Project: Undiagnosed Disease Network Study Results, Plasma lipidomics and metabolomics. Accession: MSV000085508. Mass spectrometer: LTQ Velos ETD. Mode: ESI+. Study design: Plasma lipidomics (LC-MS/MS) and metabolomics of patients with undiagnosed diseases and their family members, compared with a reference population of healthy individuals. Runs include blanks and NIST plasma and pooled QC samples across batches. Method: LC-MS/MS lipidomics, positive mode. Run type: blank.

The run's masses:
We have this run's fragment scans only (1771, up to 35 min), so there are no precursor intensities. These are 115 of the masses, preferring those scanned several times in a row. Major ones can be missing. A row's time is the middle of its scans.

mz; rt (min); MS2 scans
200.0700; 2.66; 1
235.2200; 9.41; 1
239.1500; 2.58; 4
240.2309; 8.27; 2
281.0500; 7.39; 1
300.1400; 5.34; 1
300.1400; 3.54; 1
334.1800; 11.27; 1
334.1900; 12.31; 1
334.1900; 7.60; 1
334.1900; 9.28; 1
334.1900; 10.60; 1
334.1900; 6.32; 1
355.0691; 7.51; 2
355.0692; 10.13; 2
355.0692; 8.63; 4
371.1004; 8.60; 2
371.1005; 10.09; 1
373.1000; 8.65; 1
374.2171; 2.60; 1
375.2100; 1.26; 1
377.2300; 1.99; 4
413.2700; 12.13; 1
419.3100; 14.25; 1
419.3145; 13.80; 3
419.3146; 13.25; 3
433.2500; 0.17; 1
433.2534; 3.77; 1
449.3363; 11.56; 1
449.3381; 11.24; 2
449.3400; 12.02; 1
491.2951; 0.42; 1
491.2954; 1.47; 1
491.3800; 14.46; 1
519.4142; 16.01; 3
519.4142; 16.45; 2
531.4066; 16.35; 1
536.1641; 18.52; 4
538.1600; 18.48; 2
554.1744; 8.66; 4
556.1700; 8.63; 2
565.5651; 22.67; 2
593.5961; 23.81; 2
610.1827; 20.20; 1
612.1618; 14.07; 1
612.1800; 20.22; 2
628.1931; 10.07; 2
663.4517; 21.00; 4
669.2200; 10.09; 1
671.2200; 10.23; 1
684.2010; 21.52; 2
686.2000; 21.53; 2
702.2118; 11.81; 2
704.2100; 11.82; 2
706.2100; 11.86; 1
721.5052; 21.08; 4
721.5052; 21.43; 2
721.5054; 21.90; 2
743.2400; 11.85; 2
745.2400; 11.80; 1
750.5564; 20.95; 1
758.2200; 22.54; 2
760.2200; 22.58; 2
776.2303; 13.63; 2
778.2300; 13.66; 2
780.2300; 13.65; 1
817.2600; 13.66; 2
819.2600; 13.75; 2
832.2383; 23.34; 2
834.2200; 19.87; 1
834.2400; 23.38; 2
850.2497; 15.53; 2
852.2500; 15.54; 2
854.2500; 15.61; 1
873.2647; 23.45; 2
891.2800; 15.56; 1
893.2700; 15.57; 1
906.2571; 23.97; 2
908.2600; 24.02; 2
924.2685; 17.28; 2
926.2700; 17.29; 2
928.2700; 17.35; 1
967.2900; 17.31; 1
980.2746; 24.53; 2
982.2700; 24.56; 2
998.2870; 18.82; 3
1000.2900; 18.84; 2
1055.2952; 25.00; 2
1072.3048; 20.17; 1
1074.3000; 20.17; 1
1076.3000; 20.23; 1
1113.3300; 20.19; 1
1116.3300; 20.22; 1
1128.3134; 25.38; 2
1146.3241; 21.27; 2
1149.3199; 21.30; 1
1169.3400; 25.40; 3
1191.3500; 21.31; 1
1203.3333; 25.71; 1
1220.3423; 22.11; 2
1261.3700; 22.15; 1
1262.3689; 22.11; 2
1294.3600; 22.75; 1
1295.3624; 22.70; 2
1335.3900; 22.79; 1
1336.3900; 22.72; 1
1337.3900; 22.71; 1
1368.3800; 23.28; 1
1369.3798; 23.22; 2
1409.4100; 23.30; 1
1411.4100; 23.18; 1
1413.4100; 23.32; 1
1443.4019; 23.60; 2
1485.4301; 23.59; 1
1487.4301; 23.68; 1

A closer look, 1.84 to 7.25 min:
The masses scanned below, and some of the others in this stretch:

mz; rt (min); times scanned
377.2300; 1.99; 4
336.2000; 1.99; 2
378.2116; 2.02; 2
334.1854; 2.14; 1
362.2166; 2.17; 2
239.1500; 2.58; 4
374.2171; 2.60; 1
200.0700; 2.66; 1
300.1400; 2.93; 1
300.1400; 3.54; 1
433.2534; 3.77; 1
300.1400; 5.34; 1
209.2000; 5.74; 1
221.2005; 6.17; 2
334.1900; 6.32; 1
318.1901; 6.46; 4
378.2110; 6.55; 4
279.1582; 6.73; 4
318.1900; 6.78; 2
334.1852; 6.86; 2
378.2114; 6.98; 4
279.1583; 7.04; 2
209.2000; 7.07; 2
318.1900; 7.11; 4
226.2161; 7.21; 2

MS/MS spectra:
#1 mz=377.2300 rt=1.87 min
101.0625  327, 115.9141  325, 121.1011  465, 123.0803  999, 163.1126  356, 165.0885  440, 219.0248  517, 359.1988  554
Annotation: Tentative composition C22H33O5+. This scan alone may not settle the call.

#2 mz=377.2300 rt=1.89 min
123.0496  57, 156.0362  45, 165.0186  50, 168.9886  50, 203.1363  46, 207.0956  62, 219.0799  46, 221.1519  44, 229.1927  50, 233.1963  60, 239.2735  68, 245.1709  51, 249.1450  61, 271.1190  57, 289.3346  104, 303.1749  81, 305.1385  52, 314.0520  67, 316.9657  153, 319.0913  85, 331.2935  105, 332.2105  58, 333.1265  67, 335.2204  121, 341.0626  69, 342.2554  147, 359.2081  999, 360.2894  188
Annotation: Tentative composition C22H33O5+. This scan alone may not settle the call. Some main peaks are unassigned, so the spectrum may be mixed.

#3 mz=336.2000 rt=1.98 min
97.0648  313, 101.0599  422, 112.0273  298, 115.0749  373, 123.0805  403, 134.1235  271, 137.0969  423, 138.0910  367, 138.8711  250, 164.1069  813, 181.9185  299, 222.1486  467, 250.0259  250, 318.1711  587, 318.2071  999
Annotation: Tentative composition C15H30NO7+. Another ion of the same compound would help confirm this.
Annotated peaks:
m/z 222.1486 C13H20NO2+
m/z 164.1069 C10H14NO+
m/z 138.0910 C8H12NO+
m/z 137.0969 C9H13O+
m/z 123.0805 C8H11O+
m/z 115.0749 C6H11O2+
m/z 101.0599 C5H9O2+
m/z 97.0648 C6H9O+

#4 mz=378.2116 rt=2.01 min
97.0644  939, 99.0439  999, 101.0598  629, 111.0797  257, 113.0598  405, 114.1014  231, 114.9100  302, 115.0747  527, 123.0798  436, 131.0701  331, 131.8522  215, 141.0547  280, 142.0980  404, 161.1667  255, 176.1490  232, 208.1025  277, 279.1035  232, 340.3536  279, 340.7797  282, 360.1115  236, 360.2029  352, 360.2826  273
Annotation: Tentative composition C17H32NO8+. The call may need more than this one scan.
Annotated peaks:
m/z 360.2029 C17H30NO7+ loss of H2O
m/z 141.0547 C7H9O3+
m/z 131.0701 C6H11O3+
m/z 123.0798 C8H11O+
m/z 115.0747 C6H11O2+
m/z 113.0598 C6H9O2+
m/z 111.0797 C7H11O+
m/z 101.0598 C5H9O2+
m/z 99.0439 C5H7O2+
m/z 97.0644 C6H9O+

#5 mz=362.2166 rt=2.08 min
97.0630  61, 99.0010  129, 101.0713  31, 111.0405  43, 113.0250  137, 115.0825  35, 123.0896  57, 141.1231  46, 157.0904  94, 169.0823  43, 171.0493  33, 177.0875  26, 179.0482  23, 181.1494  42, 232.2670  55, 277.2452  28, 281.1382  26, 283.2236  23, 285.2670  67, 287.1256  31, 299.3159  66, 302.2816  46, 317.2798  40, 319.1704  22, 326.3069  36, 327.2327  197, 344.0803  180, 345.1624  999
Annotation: Ion formula C17H32NO7+; adduct and structure open. This scan alone may not settle the call. Some main peaks are unassigned, so the spectrum may be mixed.

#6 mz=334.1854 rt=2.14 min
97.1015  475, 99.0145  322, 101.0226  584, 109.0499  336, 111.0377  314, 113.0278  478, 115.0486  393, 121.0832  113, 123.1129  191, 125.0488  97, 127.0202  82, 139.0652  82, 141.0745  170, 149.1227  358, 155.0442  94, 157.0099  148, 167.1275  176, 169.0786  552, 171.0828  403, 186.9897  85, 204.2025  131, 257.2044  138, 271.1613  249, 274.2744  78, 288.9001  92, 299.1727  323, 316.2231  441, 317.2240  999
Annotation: Ion formula C15H28NO7+; adduct and structure open. This scan alone may not settle the call. Some main peaks are unassigned, so the spectrum may be mixed.

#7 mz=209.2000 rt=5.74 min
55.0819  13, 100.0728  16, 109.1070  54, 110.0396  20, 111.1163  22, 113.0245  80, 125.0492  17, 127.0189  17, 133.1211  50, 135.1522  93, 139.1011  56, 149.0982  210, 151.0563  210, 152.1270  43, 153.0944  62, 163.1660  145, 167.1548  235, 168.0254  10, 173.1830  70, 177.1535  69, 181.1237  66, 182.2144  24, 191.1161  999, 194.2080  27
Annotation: Fragments with one fitting formula: 167.1548 C10H19N2+. Formula: undetermined. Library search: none.

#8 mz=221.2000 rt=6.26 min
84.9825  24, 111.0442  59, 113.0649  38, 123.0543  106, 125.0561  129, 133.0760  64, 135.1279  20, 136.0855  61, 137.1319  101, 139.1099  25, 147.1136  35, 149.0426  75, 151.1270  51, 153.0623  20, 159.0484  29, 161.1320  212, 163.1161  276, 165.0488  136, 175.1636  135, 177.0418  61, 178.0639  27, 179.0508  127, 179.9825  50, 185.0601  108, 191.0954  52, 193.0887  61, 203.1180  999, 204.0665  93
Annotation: Fragments with one fitting formula: 161.1320 C12H17+, 137.1319 C10H17+. Formula: undetermined. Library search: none.

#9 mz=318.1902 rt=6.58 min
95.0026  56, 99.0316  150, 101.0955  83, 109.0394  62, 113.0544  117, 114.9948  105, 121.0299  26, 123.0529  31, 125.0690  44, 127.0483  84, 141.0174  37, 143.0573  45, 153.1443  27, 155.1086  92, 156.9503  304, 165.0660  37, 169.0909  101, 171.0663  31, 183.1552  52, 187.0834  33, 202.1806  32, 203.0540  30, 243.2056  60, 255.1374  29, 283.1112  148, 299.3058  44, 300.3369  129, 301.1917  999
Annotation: Ion formula C15H28NO6+; adduct and structure open. This scan alone may not settle the call. Some main peaks are unassigned, so the spectrum may be mixed.

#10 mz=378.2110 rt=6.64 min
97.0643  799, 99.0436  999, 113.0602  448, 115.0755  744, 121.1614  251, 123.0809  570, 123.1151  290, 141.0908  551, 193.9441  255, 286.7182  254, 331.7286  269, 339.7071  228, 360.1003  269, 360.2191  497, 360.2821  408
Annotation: Tentative composition C17H32NO8+. The call may need more than this one scan.
Annotated peaks:
m/z 141.0908 C8H13O2+
m/z 123.0809 C8H11O+
m/z 115.0755 C6H11O2+
m/z 113.0602 C6H9O2+
m/z 99.0436 C5H7O2+
m/z 97.0643 C6H9O+
Structure candidates for C17H28O8 [M+NH4]+, most likely first:
C(OCC(COCC1CO1)(COCC1CO1)COCC1CO1)C1CO1: 0.15
other: 0.85

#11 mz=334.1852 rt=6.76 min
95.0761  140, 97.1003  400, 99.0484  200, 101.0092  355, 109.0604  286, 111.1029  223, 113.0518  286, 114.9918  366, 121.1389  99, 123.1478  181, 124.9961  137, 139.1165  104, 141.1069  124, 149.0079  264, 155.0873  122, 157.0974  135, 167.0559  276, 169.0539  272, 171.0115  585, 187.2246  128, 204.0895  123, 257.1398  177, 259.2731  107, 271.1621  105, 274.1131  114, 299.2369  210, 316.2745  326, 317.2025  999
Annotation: Tentative composition C15H28NO7+. This scan alone may not settle the call. Some main peaks are unassigned, so the spectrum may be mixed.

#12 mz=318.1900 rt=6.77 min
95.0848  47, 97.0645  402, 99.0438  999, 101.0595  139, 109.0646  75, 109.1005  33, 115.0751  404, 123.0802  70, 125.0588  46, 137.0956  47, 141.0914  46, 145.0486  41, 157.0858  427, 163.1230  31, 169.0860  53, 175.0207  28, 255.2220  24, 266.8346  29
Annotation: Ion C15H28NO6+, likely [M+NH4]+ of C15H24O6; structure open.
Annotated peaks:
m/z 169.0860 C9H13O3+ loss of C6H15NO3
m/z 157.0858 C8H13O3+ loss of C7H15NO3
m/z 145.0486 C6H9O4+ loss of C9H19NO2
m/z 141.0914 C8H13O2+ loss of C7H15NO4
m/z 137.0956 C9H13O+ loss of C6H15NO5
m/z 125.0588 C7H9O2+ loss of C8H19NO4
m/z 123.0802 C8H11O+ loss of C7H17NO5
m/z 115.0751 C6H11O2+
m/z 109.0646 C7H9O+
m/z 101.0595 C5H9O2+
m/z 99.0438 C5H7O2+
m/z 97.0645 C6H9O+
m/z 95.0848 C7H11+
Structure candidates for C15H24O6 [M+NH4]+, most likely first:
CC=COC1C(C2COC(C)(C)O2)OC2OC(C)(C)OC21: 0.11
other: 0.89

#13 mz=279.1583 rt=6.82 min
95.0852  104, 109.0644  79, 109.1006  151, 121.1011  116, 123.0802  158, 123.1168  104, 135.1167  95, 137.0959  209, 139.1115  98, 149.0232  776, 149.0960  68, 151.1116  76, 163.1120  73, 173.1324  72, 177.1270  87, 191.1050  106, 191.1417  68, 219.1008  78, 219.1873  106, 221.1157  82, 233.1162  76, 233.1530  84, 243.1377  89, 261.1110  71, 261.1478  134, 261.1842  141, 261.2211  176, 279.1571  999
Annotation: Ion C16H23O4+, likely [M+H]+ of C16H22O4; structure open.
Annotated peaks:
m/z 279.1571 C16H23O4+ precursor
m/z 261.1478 C16H21O3+ loss of H2O
m/z 243.1377 C16H19O2+ loss of 2 H2O
m/z 233.1530 C15H21O2+ loss of CH2O2
m/z 233.1162 C14H17O3+ loss of C2H6O
m/z 221.1157 C13H17O3+ loss of C3H6O
m/z 219.1008 C13H15O3+ loss of C3H8O
m/z 191.1417 C13H19O+ loss of C3H4O3
m/z 177.1270 C12H17O+ loss of C4H6O3
m/z 173.1324 C13H17+ loss of C3H6O4
m/z 163.1120 C11H15O+ loss of C5H8O3
m/z 151.1116 C10H15O+ loss of C6H8O3
m/z 149.0960 C10H13O+ loss of C6H10O3
m/z 149.0232 C8H5O3+ loss of C8H18O
m/z 139.1115 C9H15O+ loss of C7H8O3
m/z 137.0959 C9H13O+ loss of C7H10O3
m/z 135.1167 C10H15+ loss of C6H8O4
m/z 123.1168 C9H15+ loss of C7H8O4
m/z 123.0802 C8H11O+ loss of C8H12O3
m/z 121.1011 C9H13+ loss of C7H10O4
m/z 109.1006 C8H13+ loss of C8H10O4
m/z 109.0644 C7H9O+ loss of C9H14O3
m/z 95.0852 C7H11+ loss of C9H12O4
Structure candidates for C16H22O4 [M+H]+, most likely first:
Dibutyl phthalate, CCCCOC(=O)c1ccccc1C(=O)OCCCC: 0.16
MEHP, CCCCC(CC)COC(=O)c1ccccc1C(=O)O: 0.06
Diisobutyl phthalate, CC(C)COC(=O)c1ccccc1C(=O)OCC(C)C: 0.05
Octyl hydrogen phthalate, CCCCCCCCOC(=O)c1ccccc1C(=O)O: 0.03
other: 0.70

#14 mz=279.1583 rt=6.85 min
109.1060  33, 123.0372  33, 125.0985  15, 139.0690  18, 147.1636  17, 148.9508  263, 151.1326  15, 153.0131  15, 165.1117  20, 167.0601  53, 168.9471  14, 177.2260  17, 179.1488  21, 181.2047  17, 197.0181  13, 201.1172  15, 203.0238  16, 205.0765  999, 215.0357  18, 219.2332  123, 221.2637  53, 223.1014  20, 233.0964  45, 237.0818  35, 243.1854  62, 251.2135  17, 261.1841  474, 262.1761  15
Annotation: Ion formula C16H23O4+; adduct and structure open. This scan alone may not settle the call. Some main peaks are unassigned, so the spectrum may be mixed.

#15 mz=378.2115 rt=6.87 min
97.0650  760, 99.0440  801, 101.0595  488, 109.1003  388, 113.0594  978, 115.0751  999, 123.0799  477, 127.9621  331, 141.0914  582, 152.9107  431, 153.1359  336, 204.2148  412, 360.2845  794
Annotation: Tentative composition C17H32NO8+. The call may need more than this one scan.
Annotated peaks:
m/z 141.0914 C8H13O2+
m/z 123.0799 C8H11O+
m/z 115.0751 C6H11O2+
m/z 113.0594 C6H9O2+
m/z 109.1003 C8H13+
m/z 101.0595 C5H9O2+
m/z 99.0440 C5H7O2+
m/z 97.0650 C6H9O+

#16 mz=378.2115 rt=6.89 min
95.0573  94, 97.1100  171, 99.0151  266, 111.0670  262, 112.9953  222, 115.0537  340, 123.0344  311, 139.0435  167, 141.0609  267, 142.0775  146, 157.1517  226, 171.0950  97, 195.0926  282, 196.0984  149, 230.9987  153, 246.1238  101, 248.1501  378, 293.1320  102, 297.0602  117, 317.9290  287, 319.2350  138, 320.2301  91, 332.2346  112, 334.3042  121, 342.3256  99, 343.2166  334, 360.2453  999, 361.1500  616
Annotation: Fragments with one fitting formula: 115.0537 C9H7+. Formula: undetermined. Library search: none.

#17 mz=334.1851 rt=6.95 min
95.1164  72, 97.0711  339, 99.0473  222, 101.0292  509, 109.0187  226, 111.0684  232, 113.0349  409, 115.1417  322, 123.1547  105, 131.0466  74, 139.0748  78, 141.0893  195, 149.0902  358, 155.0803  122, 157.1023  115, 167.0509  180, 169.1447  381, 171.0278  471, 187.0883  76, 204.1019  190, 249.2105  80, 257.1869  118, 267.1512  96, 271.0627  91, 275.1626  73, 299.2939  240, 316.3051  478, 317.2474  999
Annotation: Tentative composition C15H28NO7+. This scan alone may not settle the call. Some main peaks are unassigned, so the spectrum may be mixed.

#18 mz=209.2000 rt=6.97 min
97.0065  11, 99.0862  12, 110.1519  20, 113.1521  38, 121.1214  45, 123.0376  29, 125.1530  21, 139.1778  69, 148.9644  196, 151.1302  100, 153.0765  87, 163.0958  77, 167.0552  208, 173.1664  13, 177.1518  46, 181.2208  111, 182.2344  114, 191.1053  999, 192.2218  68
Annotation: Reads as siloxane background ion. This scan alone may not settle the call.

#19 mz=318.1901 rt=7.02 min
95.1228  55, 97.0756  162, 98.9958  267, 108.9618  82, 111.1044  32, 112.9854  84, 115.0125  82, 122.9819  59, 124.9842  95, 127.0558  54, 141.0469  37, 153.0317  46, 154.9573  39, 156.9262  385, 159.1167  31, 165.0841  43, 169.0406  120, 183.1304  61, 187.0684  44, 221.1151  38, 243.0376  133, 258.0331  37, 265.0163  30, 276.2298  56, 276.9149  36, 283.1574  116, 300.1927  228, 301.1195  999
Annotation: Ion formula C15H28NO6+; adduct and structure open. This scan alone may not settle the call. Some main peaks are unassigned, so the spectrum may be mixed.

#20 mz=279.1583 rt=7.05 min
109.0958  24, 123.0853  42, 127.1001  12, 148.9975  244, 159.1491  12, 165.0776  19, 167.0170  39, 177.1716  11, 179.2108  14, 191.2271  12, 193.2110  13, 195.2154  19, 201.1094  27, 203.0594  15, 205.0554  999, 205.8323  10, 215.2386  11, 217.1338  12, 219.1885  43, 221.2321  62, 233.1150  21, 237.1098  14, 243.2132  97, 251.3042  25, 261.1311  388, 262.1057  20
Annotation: Ion formula C16H23O4+; adduct and structure open. This scan alone may not settle the call. Some main peaks are unassigned, so the spectrum may be mixed.

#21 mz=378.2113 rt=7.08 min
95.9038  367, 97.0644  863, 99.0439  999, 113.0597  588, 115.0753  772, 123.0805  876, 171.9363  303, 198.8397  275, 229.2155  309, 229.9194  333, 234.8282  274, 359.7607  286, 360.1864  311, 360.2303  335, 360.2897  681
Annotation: Tentative composition C17H32NO8+.
Annotated peaks:
m/z 229.2155 C14H29O2+ loss of C3H3NO6
m/z 123.0805 C8H11O+
m/z 115.0753 C6H11O2+
m/z 113.0597 C6H9O2+
m/z 99.0439 C5H7O2+
m/z 97.0644 C6H9O+

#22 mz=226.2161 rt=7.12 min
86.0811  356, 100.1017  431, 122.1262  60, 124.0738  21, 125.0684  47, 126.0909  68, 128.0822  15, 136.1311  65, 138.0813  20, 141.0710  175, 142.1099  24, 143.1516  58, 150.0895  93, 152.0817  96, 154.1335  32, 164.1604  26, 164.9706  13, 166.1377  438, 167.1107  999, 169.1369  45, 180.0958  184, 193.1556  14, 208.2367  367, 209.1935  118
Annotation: Tentative composition C14H28NO+. This scan alone may not settle the call. Some main peaks are unassigned, so the spectrum may be mixed.

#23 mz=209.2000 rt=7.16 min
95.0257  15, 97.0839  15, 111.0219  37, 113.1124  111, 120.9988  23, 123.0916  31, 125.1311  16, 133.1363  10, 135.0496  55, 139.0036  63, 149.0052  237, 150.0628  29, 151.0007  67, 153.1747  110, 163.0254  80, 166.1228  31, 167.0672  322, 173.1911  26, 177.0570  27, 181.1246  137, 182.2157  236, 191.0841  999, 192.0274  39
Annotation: Reads as siloxane background ion. This scan alone may not settle the call.

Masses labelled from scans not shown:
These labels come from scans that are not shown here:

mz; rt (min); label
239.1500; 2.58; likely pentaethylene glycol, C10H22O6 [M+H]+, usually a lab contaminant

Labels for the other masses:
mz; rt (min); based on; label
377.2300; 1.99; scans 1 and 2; tentatively C22H33O5+
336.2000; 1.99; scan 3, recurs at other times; tentatively C15H30NO7+ (perhaps background, or a peak's tail)
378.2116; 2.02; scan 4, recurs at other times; tentatively C17H32NO8+ (perhaps background, or a peak's tail)
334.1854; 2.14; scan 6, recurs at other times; probably C15H28NO7+ (the spectrum may be mixed) (perhaps background, or a peak's tail)
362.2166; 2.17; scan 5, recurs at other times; probably C17H32NO7+ (the spectrum may be mixed) (perhaps background, or a peak's tail)
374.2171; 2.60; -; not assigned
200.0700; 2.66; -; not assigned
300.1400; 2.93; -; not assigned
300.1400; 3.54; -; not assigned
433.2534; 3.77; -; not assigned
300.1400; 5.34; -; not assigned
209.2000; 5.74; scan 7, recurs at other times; not assigned (perhaps background, or a peak's tail)
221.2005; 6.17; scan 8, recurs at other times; not assigned (perhaps background, or a peak's tail)
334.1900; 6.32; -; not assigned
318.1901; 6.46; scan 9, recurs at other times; probably C15H28NO6+ (the spectrum may be mixed) (perhaps background, or a peak's tail)
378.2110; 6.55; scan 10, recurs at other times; tentatively C17H32NO8+ (perhaps background, or a peak's tail)
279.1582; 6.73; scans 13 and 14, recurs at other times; probably C16H22O4 [M+H]+ (perhaps background, or a peak's tail)
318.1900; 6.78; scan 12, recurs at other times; probably C15H24O6 [M+NH4]+ (perhaps background, or a peak's tail)
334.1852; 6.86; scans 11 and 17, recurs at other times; tentatively C15H28NO7+ (the spectrum may be mixed) (perhaps background, or a peak's tail)
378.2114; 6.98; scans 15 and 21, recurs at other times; tentatively C17H32NO8+ (perhaps background, or a peak's tail)
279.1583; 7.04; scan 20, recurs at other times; probably C16H23O4+ (the spectrum may be mixed) (perhaps background, or a peak's tail)
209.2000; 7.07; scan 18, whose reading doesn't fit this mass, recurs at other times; not assigned (perhaps background, or a peak's tail)
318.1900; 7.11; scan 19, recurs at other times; probably C15H28NO6+ (the spectrum may be mixed) (perhaps background, or a peak's tail)
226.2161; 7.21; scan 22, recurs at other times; tentatively C14H28NO+ (the spectrum may be mixed) (perhaps background, or a peak's tail)